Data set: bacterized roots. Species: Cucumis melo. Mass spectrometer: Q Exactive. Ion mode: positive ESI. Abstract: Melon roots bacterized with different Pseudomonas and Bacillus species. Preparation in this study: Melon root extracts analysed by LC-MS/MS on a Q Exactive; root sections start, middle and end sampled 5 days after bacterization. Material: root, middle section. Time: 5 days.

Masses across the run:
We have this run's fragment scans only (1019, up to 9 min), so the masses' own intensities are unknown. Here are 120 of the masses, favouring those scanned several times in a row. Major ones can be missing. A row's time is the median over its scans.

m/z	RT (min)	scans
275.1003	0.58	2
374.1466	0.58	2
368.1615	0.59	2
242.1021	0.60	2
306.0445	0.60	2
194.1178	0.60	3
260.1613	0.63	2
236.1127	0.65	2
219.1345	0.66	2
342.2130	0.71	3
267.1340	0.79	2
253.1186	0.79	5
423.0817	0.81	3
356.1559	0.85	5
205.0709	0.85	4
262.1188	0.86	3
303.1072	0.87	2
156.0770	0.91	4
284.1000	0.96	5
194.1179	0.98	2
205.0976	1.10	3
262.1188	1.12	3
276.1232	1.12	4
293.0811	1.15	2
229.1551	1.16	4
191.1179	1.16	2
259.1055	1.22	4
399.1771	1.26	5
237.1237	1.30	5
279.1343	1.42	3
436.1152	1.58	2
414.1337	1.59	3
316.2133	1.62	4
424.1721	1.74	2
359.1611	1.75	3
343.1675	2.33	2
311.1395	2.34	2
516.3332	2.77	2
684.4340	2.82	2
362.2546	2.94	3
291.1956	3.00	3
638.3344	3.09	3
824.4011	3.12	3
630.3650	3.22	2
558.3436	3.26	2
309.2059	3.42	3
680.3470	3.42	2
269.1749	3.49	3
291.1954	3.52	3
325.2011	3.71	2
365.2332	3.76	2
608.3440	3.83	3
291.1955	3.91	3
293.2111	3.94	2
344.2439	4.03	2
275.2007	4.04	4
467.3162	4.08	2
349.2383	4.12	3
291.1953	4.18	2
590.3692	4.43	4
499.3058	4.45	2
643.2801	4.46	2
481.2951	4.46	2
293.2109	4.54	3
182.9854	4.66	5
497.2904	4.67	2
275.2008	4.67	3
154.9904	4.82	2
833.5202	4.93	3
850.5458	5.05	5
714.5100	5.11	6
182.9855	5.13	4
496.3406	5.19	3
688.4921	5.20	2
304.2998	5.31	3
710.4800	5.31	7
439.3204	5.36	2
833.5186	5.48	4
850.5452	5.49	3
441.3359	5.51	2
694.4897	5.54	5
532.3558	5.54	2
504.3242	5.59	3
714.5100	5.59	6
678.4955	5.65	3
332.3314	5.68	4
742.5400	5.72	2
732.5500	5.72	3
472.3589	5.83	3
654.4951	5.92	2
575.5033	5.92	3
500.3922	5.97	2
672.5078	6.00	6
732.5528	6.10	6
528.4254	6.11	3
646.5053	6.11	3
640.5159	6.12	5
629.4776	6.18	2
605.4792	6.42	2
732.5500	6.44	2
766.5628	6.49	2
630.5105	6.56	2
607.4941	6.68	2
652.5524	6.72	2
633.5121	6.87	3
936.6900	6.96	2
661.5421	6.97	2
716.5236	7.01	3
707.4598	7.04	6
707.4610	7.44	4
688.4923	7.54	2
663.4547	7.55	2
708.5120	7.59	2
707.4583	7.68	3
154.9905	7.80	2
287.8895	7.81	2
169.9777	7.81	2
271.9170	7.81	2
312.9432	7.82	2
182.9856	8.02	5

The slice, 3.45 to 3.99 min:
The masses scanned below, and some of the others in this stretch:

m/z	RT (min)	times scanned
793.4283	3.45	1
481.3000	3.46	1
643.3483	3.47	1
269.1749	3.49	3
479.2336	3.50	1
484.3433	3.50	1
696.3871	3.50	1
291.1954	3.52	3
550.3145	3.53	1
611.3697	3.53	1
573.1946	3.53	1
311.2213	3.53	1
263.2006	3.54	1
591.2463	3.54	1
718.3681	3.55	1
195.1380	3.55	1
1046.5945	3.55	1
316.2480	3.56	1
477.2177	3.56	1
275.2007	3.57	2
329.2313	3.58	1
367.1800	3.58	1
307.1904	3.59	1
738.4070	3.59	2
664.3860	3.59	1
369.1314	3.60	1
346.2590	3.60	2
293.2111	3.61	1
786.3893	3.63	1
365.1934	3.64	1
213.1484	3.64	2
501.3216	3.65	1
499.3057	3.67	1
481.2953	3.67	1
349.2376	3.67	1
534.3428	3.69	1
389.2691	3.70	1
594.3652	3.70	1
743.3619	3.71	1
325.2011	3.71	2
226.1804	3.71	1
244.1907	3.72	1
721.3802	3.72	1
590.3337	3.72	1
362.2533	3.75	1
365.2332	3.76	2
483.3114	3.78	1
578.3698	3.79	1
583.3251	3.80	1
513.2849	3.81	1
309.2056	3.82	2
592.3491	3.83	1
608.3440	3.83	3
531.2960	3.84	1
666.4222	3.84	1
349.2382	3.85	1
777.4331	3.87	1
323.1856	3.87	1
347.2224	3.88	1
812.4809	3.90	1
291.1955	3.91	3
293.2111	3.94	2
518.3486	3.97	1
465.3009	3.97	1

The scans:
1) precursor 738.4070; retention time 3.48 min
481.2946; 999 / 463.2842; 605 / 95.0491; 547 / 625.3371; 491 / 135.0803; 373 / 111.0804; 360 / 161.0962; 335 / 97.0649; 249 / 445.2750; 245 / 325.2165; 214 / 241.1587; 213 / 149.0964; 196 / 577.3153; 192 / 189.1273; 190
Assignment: Assigned product ions: 481.2946 C30H41O5+, 161.0962 C11H13O+, 135.0803 C9H11O+, 111.0804 C7H11O+, 97.0649 C6H9O+, 95.0491 C6H7O+. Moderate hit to Cucurbitacin B 2-O-beta-D-glucoside, CC12C(=O)CC3(C)C(C(C)(O)C(=O)C=CC(C)(C)OC(C)=O)C(O)CC3(C)C1CC=C1C2CC(OC2OC(CO)C(O)C(O)C2O)C(=O)C1(C)C; C38H56O13 as [M+NH4]+. The formula is firmer than the structure.

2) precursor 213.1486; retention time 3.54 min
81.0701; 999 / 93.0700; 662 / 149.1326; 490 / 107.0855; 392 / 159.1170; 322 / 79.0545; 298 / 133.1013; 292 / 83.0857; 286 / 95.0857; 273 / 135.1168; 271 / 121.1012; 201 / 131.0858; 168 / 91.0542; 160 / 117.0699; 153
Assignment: Fragment formulas: 159.1170 C12H15+, 149.1326 C11H17+, 107.0855 C8H11+, 93.0700 C7H9+, 81.0701 C6H9+, 79.0545 C6H7+. Ion formula C12H21O3+; adduct and structure open.

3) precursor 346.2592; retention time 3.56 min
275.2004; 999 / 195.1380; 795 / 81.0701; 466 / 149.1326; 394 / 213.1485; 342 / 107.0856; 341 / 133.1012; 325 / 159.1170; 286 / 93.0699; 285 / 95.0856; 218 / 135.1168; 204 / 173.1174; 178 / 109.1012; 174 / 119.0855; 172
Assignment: Assigned ions: 275.2004 C18H27O2+, 149.1326 C11H17+, 81.0701 C6H9+. C18H36NO5+; most likely C18H32O5 as [M+NH4]+. No structure assigned.

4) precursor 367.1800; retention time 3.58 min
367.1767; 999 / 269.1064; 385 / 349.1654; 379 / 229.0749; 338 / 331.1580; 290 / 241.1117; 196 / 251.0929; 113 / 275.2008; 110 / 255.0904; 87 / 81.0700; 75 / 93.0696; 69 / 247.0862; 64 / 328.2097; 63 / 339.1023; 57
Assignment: Neutral losses: 2 H2O to 331.1580. Small ions: 93.0696 C7H9+, 81.0700 C6H9+. No confident formula. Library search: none.

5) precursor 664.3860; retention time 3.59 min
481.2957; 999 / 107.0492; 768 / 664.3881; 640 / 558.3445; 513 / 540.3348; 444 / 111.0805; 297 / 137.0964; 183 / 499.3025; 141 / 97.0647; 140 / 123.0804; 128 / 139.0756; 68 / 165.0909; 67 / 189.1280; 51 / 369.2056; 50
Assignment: Formula candidates: C39H54NO8+, score 0.64. The first would be C39H53NO8 as [M+H]+. Assuming C39H54NO8+: assigned product ions: 558.3445 C32H48NO7+, 540.3348 C32H46NO6+, 481.2957 C30H41O5+, 137.0964 C9H13O+, 111.0805 C7H11O+, 107.0492 C7H7O+. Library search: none.

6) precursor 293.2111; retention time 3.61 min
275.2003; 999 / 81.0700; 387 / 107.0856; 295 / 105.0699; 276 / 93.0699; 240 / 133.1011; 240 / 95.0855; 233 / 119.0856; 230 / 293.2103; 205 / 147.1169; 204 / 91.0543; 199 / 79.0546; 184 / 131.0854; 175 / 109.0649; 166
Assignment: Comes out with scan 3, and the two masses fit one molecule, C18H32O5, as [M+NH4]+ there and [M+H-2H2O]+ here. That would make the ion C18H29O3+.

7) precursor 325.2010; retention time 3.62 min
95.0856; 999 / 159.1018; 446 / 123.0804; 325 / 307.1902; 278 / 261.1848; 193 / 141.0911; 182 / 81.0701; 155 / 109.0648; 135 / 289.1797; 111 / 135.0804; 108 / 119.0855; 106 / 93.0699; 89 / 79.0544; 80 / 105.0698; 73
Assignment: Fragment formulas: 307.1902 C18H27O4+, 261.1848 C17H25O2+, 159.1018 C8H15O3+, 141.0911 C8H13O2+, 123.0804 C8H11O+, 95.0856 C7H11+. Ion formula C18H29O5+; adduct and structure open.

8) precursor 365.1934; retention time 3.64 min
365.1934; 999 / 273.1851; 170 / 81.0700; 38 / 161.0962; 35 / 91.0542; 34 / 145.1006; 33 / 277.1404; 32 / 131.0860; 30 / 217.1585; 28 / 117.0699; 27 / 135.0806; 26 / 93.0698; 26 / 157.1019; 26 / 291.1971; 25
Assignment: Assigned ions: 273.1851 C18H25O2+, 161.0962 C11H13O+, 91.0542 C7H7+, 81.0700 C6H9+. Tentative composition C18H30NaO6+.

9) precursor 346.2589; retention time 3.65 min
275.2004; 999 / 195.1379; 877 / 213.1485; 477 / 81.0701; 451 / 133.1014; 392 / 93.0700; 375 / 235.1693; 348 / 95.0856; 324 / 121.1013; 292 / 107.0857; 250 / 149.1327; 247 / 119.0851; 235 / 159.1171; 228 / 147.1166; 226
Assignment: Fragments: 275.2004 C18H27O2+, 213.1485 C12H21O3+, 133.1014 C10H13+, 81.0701 C6H9+. C18H36NO5+; most likely C18H32O5 as [M+NH4]+. No structure assigned.

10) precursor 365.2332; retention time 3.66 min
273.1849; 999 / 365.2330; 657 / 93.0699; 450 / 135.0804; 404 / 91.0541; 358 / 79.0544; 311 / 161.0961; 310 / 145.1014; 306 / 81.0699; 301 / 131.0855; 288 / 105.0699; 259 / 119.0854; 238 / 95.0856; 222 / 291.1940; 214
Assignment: Assigned ions: 273.1849 C18H25O2+, 93.0699 C7H9+. Ion formula C21H33O5+; adduct and structure open.

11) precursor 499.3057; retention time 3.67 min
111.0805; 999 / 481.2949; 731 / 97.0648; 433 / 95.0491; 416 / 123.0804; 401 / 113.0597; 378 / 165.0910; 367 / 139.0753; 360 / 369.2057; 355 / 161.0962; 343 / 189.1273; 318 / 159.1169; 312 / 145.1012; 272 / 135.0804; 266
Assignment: Fragments: 481.2949 C30H41O5+, 111.0805 C7H11O+. Ion formula C30H43O6+; adduct and structure open. Likely class: Steroids and steroid derivatives.

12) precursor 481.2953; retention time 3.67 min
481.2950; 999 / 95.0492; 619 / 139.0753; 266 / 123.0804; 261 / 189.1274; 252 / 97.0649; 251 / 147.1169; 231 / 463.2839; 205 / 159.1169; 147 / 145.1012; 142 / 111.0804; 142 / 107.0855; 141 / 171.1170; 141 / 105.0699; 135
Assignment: Peaks explained: 139.0753 C8H11O2+, 95.0492 C6H7O+. Ion formula C30H41O5+; adduct and structure open. Likely class: Steroids and steroid derivatives. Possibly formed in the source.

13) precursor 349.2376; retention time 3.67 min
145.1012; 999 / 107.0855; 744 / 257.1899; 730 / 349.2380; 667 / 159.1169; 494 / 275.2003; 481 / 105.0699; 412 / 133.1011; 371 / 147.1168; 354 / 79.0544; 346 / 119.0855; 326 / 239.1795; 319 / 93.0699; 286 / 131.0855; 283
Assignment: A weak lead: MG 18:4;O, C21H34O5, [M+H-H2O]+.

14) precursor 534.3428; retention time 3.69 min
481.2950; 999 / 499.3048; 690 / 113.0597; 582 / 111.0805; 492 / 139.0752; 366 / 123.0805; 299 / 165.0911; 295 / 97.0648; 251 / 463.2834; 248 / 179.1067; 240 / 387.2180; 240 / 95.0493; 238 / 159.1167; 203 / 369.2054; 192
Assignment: Neutral losses: H2O + NH3 to 499.3048. Peaks explained: 499.3048 C30H43O6+, 481.2950 C30H41O5+, 113.0597 C6H9O2+. Tentatively Cucurbitacin D, CC(C)(O)C=CC(=O)C(C)(O)C1C(O)CC2(C)C3CC=C4C(CC(O)C(=O)C4(C)C)C3(C)C(=O)CC12C (C30H44O7, [M+NH4]+). Likely class: Steroids and steroid derivatives.
Ranked candidates for C30H44O7 [M+NH4]+: Cucurbitacin D, CC(C)(O)C=CC(=O)C(C)(O)C1C(O)CC2(C)C3CC=C4C(CC(O)C(=O)C4(C)C)C3(C)C(=O)CC12C 55%; none of these 45%

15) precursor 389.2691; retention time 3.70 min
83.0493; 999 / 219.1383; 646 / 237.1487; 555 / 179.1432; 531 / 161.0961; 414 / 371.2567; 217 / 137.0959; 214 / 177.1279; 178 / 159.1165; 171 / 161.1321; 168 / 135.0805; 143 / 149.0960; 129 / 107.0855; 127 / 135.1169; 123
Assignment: Ion formula C24H37O4+; adduct and structure open.

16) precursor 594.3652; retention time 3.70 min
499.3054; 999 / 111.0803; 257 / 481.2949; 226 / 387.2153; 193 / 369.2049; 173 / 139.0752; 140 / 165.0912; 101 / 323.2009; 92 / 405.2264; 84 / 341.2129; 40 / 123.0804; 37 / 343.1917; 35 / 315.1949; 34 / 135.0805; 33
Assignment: Tentatively CC(=O)OC(C)(C)C=CC(=O)C(C)(O)C1C(O)CC2(C)C3C(O)C=C4C(CC(O)C(O)C4(C)C)C3(C)C(=O)CC12C or a related isomer (C32H48O9, [M+NH4]+). Likely class: Steroids and steroid derivatives.
Ranked candidates for C32H48O9 [M+NH4]+: CC(=O)OC(C)(C)C=CC(=O)C(C)(O)C1C(O)CC2(C)C3C(O)C=C4C(CC(O)C(O)C4(C)C)C3(C)C(=O)CC12C 34%; CC(=O)OC1C(C(C)(O)C(=O)C=CC(C)(C)O)C2(C)CC(=O)C3(C)C4CC(O)C(O)C(C)(C)C4=CCC3C2(C)C1O 5%; CC(=O)OC(C)(C)C=CC(=O)C(C)(O)C1C(O)CC2(C)C3CC=C(C(C)C)C(CC(=O)CO)C3(CO)C(=O)CC12C 4%; CC(=O)OC1C(O)C(C(C)(O)C(=O)C=CC(C)(C)O)C2(C)CC(=O)C3(C)C4CC(O)C(O)C(C)(C)C4=CCC3C12C 4%; none of these 53%

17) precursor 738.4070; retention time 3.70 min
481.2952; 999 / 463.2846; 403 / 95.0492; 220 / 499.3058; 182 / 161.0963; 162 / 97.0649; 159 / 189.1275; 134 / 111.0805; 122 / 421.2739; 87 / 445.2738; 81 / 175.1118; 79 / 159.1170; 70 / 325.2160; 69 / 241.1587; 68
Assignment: Peaks explained: 481.2952 C30H41O5+, 161.0963 C11H13O+, 95.0492 C6H7O+. C38H56O13, seen as [M+NH4]+. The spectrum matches Cucurbitacin B 2-O-beta-D-glucoside, CC(=O)OC(C)(C)C=CC(=O)C(C)(O)C1C(O)CC2(C)C3CC=C4C(CC(OC5OC(CO)C(O)C(O)C5O)C(=O)C4(C)C)C3(C)C(=O)CC12C (MSI level 2). Isomers are not excluded.

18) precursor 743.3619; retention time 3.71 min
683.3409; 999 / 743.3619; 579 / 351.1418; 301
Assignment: Neutral losses: C2H4O2 to 683.3409. [M+Na]+ of C38H56O13; probably Cucurbitacin B 2-O-beta-D-glucoside, CC(=O)OC(C)(C)C=CC(=O)C(C)(O)C1C(O)CC2(C)C3CC=C4C(CC(OC5OC(CO)C(O)C(O)C5O)C(=O)C4(C)C)C3(C)C(=O)CC12C or a near isomer. Likely class: Steroids and steroid derivatives.
Ranked candidates for C38H56O13 [M+Na]+: Cucurbitacin B 2-O-beta-D-glucoside, CC(=O)OC(C)(C)C=CC(=O)C(C)(O)C1C(O)CC2(C)C3CC=C4C(CC(OC5OC(CO)C(O)C(O)C5O)C(=O)C4(C)C)C3(C)C(=O)CC12C 49%; CC(=O)OC(C)(C)C=CC(=O)C(C)(O)C1C(OC2OC(CO)C(O)C(O)C2O)CC2(C)C3CC=C4C(CC(O)C(=O)C4(C)C)C3(C)C(=O)CC12C 5%; CC(=O)OC(C)(C)C=CC(=O)C(C)(O)C1C(O)CC2(C)C3CC=C4C(CC5OC6OC(CO)C(O)C(O)C6OC5(O)C4(C)C)C3(C)C(=O)CC12C 5%; none of these 41%

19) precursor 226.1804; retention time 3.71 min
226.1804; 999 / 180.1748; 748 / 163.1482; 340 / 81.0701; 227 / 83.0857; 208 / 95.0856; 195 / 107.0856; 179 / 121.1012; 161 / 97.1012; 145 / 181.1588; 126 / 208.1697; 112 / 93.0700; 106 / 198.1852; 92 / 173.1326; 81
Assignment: Fragments: 180.1748 C12H22N+, 163.1482 C12H19+, 107.0856 C8H11+, 95.0856 C7H11+, 83.0857 C6H11+, 81.0701 C6H9+. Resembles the [M+H-H2O]+ spectrum of Brassylic acid (O=C(O)CCCCCCCCCCCC(=O)O, m/z 227.1642); the precursor differs by +HN -O. That gives C13H24NO2+. Likely change: O replaced by NH (such as acid to amide). Treat the relationship as a lead only.

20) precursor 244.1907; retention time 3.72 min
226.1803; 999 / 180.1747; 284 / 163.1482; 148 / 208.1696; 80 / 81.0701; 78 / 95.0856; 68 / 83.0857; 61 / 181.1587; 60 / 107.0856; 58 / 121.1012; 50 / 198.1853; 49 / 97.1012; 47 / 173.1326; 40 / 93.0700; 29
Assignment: Assigned product ions: 226.1803 C13H24NO2+, 208.1696 C13H22NO+, 180.1747 C12H22N+, 163.1482 C12H19+, 95.0856 C7H11+, 81.0701 C6H9+. C13H26NO3+; most likely C13H25NO3 as [M+H]+. No structure assigned. Likely class: Fatty Acyls.
Ranked candidates for C13H25NO3 [M+H]+: 13-amino-13-oxotridecanoic acid, NC(=O)CCCCCCCCCCCC(=O)O (in silico) 21%; none of these 79%

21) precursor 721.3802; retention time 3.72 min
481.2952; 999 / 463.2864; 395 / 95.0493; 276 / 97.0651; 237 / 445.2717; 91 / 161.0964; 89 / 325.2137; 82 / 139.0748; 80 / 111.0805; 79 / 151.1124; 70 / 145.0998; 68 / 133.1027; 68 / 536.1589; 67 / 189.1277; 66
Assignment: Elutes with scan 18, and the two masses fit one molecule, C38H56O13, as [M+Na]+ there and [M+H]+ here. Assigned product ions: 481.2952 C30H41O5+, 463.2864 C30H39O4+, 161.0964 C11H13O+, 139.0748 C8H11O2+, 97.0651 C6H9O+, 95.0493 C6H7O+. Formula C38H56O13, ion [M+H]+. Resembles Cucurbitacin B 2-O-beta-D-glucoside (CC(=O)OC(C)(C)C=CC(=O)C(C)(O)C1C(O)CC2(C)C3CC=C4C(CC(OC5OC(CO)C(O)C(O)C5O)C(=O)C4(C)C)C3(C)C(=O)CC12C) but not peak for peak; possibly an isomer.

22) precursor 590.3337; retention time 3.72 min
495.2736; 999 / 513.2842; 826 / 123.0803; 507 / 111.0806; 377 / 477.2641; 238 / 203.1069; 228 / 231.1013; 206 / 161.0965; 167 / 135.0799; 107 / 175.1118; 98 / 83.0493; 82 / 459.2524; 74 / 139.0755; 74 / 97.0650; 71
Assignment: Fragments: 513.2842 C30H41O7+, 495.2736 C30H39O6+, 477.2641 C30H37O5+, 203.1069 C13H15O2+, 123.0803 C8H11O+, 111.0806 C7H11O+. C32H48NO9+; most likely C32H44O9 as [M+NH4]+. No structure assigned. Likely class: Steroids and steroid derivatives.
Ranked candidates for C32H44O9 [M+NH4]+: CC(=O)OC(C)(C)C=CC(=O)C(C)(O)C1C(O)CC2(C)C3C(O)C=C4C(C=C(O)C(=O)C4(C)C)C3(C)C(=O)CC12C 16%; none of these 84%

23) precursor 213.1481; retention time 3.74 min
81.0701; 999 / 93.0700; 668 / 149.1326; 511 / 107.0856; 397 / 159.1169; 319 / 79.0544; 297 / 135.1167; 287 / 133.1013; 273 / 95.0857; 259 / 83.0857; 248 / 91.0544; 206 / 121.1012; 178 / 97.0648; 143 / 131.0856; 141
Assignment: Assigned product ions: 149.1326 C11H17+, 107.0856 C8H11+, 93.0700 C7H9+, 81.0701 C6H9+. Ion formula C12H21O3+; adduct and structure open.

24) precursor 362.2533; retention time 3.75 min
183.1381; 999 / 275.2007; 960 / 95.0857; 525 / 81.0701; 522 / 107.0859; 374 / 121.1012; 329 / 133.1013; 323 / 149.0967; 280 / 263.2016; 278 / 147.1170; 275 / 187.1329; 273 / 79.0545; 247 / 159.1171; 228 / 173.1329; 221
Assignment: Fragments: 183.1381 C11H19O2+, 95.0857 C7H11+, 81.0701 C6H9+. A weak lead: FA 18:2;O4, C18H32O6, [M+NH4]+.

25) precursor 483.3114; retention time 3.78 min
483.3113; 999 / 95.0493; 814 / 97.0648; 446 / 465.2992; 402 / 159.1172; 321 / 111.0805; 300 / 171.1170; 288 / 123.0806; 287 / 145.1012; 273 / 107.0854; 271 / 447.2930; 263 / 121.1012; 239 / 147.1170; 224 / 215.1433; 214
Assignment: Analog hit: Cucurbitacin I | CC(C)(O)C=CC(=O)C(C)(O)C1C(O)CC2(C)C3CC=C4C(C=C(O)C(=O)C4(C)C)C3(C)C(=O)CC12C | [M+H-H2O]+ | delta -13.9793 | +H2 -O. That gives C30H43O5+. Treat the relationship as a lead only.

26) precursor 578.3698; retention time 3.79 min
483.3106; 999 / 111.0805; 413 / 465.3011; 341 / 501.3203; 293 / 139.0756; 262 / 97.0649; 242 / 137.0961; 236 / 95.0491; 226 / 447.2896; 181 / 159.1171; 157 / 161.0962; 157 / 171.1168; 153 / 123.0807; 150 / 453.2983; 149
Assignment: Fragment formulas: 501.3203 C30H45O6+, 483.3106 C30H43O5+, 465.3011 C30H41O4+, 139.0756 C8H11O2+, 111.0805 C7H11O+, 97.0649 C6H9O+. Tentative: Cucurbitacin q1 (C32H48O8, [M+NH4]+), CC(=O)OC(C)(C)C=CC(=O)C(C)(O)C1C(O)CC2(C)C3CC=C4C(CC(O)C(O)C4(C)C)C3(C)C(=O)CC12C, or a close isomer. Compound class: Steroids and steroid derivatives.

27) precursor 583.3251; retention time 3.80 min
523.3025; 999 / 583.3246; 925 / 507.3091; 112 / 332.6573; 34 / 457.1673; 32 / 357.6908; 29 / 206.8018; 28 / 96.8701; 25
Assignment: Comes out with scan 26, and together they fit one molecule, C32H48O8, as [M+NH4]+ there and [M+Na]+ here. That would make the ion C32H48NaO8+.

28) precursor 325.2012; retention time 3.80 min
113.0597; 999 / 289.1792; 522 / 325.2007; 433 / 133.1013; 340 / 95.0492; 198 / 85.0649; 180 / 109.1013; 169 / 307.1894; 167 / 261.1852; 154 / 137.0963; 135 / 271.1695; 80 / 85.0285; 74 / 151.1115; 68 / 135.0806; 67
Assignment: Fragment formulas: 289.1792 C18H25O3+, 113.0597 C6H9O2+. Ion formula C18H29O5+; adduct and structure open.

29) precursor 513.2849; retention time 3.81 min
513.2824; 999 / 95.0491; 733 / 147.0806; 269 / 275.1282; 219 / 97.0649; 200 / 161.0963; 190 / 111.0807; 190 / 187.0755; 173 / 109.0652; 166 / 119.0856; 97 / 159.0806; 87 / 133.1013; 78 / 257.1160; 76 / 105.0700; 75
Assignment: Assigned product ions: 147.0806 C10H11O+, 95.0491 C6H7O+. Ion formula C30H41O7+; adduct and structure open.

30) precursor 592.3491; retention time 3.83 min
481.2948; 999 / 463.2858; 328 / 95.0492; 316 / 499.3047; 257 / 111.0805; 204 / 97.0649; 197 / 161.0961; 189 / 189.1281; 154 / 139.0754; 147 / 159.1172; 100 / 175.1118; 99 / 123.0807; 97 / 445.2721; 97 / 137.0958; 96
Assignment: Peaks explained: 481.2948 C30H41O5+, 463.2858 C30H39O4+, 95.0492 C6H7O+. C32H50NO9+; most likely C32H46O9 as [M+NH4]+. No structure assigned. Likely class: Steroids and steroid derivatives.
Ranked candidates for C32H46O9 [M+NH4]+: Cucurbitacin A, CC(=O)OC(C)(C)C=CC(=O)C(C)(O)C1C(O)CC2(C)C3CC=C4C(CC(O)C(=O)C4(C)C)C3(CO)C(=O)CC12C 6%; CC(C)(C=CC(=O)C(C)(O)C1C(O)CC2(C)C3CC=C4C(CC(O)C(=O)C4(C)C)C3(C)C(=O)CC12C)OC(=O)CO (in silico) 4%; none of these 90%

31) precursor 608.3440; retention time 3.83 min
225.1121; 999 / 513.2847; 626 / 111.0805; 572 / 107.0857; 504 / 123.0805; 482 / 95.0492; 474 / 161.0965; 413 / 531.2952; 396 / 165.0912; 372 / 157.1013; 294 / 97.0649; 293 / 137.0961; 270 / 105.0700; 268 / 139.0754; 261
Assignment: Fragments: 513.2847 C30H41O7+, 225.1121 C12H17O4+, 111.0805 C7H11O+. C32H50NO10+; most likely C32H46O10 as [M+NH4]+. No structure assigned. Likely class: Steroids and steroid derivatives.

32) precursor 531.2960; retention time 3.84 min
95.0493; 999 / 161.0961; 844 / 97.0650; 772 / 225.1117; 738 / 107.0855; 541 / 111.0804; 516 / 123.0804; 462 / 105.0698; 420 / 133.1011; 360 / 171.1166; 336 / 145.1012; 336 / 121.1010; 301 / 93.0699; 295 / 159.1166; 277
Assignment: Assigned ions: 161.0961 C11H13O+, 95.0493 C6H7O+. Ion formula C30H43O8+; adduct and structure open.

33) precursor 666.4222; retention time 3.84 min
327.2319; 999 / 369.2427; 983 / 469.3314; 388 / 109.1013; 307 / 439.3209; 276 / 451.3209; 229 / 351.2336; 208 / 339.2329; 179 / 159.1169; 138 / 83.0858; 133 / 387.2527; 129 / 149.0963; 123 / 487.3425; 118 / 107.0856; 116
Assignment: Assigned ions: 369.2427 C24H33O3+, 327.2319 C22H31O2+. C36H60NO10+; most likely C36H56O10 as [M+NH4]+. No structure assigned.

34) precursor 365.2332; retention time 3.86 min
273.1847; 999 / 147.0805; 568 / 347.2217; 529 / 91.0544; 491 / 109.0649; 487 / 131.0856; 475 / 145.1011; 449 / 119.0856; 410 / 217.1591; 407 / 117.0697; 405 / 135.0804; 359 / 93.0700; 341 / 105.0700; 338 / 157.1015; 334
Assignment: Assigned product ions: 273.1847 C18H25O2+, 147.0805 C10H11O+. Ion formula C21H33O5+; adduct and structure open.

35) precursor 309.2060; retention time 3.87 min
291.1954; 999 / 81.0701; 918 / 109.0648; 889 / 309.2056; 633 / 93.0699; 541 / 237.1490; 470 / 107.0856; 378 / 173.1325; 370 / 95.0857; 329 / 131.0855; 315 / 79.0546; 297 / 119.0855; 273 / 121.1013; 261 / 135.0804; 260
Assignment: Fragment formulas: 291.1954 C18H27O3+, 81.0701 C6H9+. Ion formula C18H29O4+; adduct and structure open.

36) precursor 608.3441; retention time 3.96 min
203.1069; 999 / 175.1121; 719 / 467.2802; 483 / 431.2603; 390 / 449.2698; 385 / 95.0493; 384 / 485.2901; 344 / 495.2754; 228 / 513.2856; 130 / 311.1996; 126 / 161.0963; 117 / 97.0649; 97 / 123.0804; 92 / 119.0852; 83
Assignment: Assigned ions: 467.2802 C29H39O5+, 449.2698 C29H37O4+, 431.2603 C29H35O3+, 203.1069 C13H15O2+, 175.1121 C12H15O+, 95.0493 C6H7O+. [M+NH4]+ of C32H46O10; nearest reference CC(=O)OC(C)(C)C=CC(=O)C(C)(O)C1C(O)CC2(C)C3CC=C(C(C)(C)C(=O)O)C(CC(=O)O)C3(C)C(=O)CC12C, or a close isomer.

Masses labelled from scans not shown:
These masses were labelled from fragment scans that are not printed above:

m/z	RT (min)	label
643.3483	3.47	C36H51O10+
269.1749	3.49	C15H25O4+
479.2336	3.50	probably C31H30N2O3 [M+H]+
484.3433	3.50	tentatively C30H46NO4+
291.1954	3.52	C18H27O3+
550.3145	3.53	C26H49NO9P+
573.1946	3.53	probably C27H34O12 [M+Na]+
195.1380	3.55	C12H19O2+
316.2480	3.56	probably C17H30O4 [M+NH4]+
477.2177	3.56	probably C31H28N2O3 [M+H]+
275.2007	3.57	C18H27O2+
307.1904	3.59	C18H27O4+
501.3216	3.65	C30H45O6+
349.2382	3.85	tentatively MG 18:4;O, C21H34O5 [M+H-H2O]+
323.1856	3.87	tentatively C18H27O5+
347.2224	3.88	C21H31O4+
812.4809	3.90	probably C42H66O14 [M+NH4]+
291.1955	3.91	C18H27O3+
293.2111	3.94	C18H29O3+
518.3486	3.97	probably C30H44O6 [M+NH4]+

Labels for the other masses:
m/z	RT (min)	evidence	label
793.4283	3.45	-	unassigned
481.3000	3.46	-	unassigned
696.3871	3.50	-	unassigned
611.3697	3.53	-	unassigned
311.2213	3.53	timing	probably [M+H-H2O]+ of the molecule that gives 346.2590 (C18H32O5)
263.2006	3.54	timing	probably [M+H-2H2O]+ of the molecule that gives 316.2480 (C17H30O4)
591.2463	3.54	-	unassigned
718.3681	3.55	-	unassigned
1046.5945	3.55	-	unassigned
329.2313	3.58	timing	probably [M+H]+ of the molecule that gives 346.2590 (C18H32O5)
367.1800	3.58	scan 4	unassigned
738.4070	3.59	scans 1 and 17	putatively Cucurbitacin B 2-O-beta-D-glucoside or an isomer, C38H56O13 [M+NH4]+
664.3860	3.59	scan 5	unassigned
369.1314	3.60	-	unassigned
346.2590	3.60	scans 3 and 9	probably C18H32O5 [M+NH4]+
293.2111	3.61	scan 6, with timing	probably [M+H-2H2O]+ of the molecule that gives 346.2590 (C18H32O5)
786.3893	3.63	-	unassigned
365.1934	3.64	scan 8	tentatively C18H30NaO6+
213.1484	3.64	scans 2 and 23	C12H21O3+
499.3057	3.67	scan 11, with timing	probably [M+H-H2O]+ of the molecule that gives 534.3428 (tentatively Cucurbitacin D)
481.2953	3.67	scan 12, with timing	probably [M+H-2H2O]+ of the molecule that gives 534.3428 (tentatively Cucurbitacin D)
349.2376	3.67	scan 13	tentatively MG 18:4;O, C21H34O5 [M+H-H2O]+
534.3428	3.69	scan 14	tentatively Cucurbitacin D, C30H44O7 [M+NH4]+
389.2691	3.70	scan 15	C24H37O4+
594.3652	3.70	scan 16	tentatively CC(=O)OC(C)(C)C=CC(=O)C(C)(O)C1C(O)CC2(C)C3C(O)C=C4C(CC(O)C(O)C4(C)C)C3(C)C(=O)CC12C or an isomer, C32H48O9 [M+NH4]+
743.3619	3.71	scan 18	likely Cucurbitacin B 2-O-beta-D-glucoside or an isomer, C38H56O13 [M+Na]+
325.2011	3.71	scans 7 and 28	C18H29O5+
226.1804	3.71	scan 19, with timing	probably [M+H-H2O]+ of the molecule that gives 244.1907 (C13H25NO3)
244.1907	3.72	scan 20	probably C13H25NO3 [M+H]+
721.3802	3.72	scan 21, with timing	probably [M+H]+ of the molecule that gives 743.3619 (likely Cucurbitacin B 2-O-beta-D-glucoside or an isomer)
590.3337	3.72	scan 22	probably C32H44O9 [M+NH4]+
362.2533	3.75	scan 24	tentatively FA 18:2;O4, C18H32O6 [M+NH4]+
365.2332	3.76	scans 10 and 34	C21H33O5+
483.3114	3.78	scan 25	C30H43O5+
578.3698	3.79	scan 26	tentatively Cucurbitacin q1 or an isomer, C32H48O8 [M+NH4]+
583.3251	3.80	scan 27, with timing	probably [M+Na]+ of the molecule that gives 578.3698 (tentatively Cucurbitacin q1 or an isomer)
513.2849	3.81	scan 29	C30H41O7+
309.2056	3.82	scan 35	C18H29O4+
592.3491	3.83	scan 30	probably C32H46O9 [M+NH4]+
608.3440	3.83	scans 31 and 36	tentatively CC(=O)OC(C)(C)C=CC(=O)C(C)(O)C1C(O)CC2(C)C3CC=C(C(C)(C)C(=O)O)C(CC(=O)O)C3(C)C(=O)CC12C or an isomer, C32H46O10 [M+NH4]+
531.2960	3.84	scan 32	C30H43O8+
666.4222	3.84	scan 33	probably C36H56O10 [M+NH4]+
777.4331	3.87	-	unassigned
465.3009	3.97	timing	probably [M+H-2H2O]+ of the molecule that gives 518.3486 (C30H44O6)

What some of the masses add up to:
- At 3.56 min, 2 masses probably come from one molecule, C17H30O4: 316.2480 [M+NH4]+ and 263.2006 [M+H-2H2O]+.
- At 3.60 min, 4 masses probably come from one molecule, C18H32O5: 346.2590 [M+NH4]+, 329.2313 [M+H]+, 311.2213 [M+H-H2O]+ and 293.2111 [M+H-2H2O]+.
- At 3.69 min, 3 masses probably come from one molecule, tentatively Cucurbitacin D (C30H44O7): 534.3428 [M+NH4]+, 499.3057 [M+H-H2O]+ and 481.2953 [M+H-2H2O]+.
- At 3.71 min, 2 masses probably come from one molecule, likely Cucurbitacin B 2-O-beta-D-glucoside or an isomer (C38H56O13): 743.3619 [M+Na]+ and 721.3802 [M+H]+.
- At 3.72 min, 2 masses probably come from one molecule, C13H25NO3: 244.1907 [M+H]+ and 226.1804 [M+H-H2O]+.
- At 3.79 min, 2 masses probably come from one molecule, tentatively Cucurbitacin q1 or an isomer (C32H48O8): 578.3698 [M+NH4]+ and 583.3251 [M+Na]+.
- At 3.97 min, 2 masses probably come from one molecule, C30H44O6: 518.3486 [M+NH4]+ and 465.3009 [M+H-2H2O]+.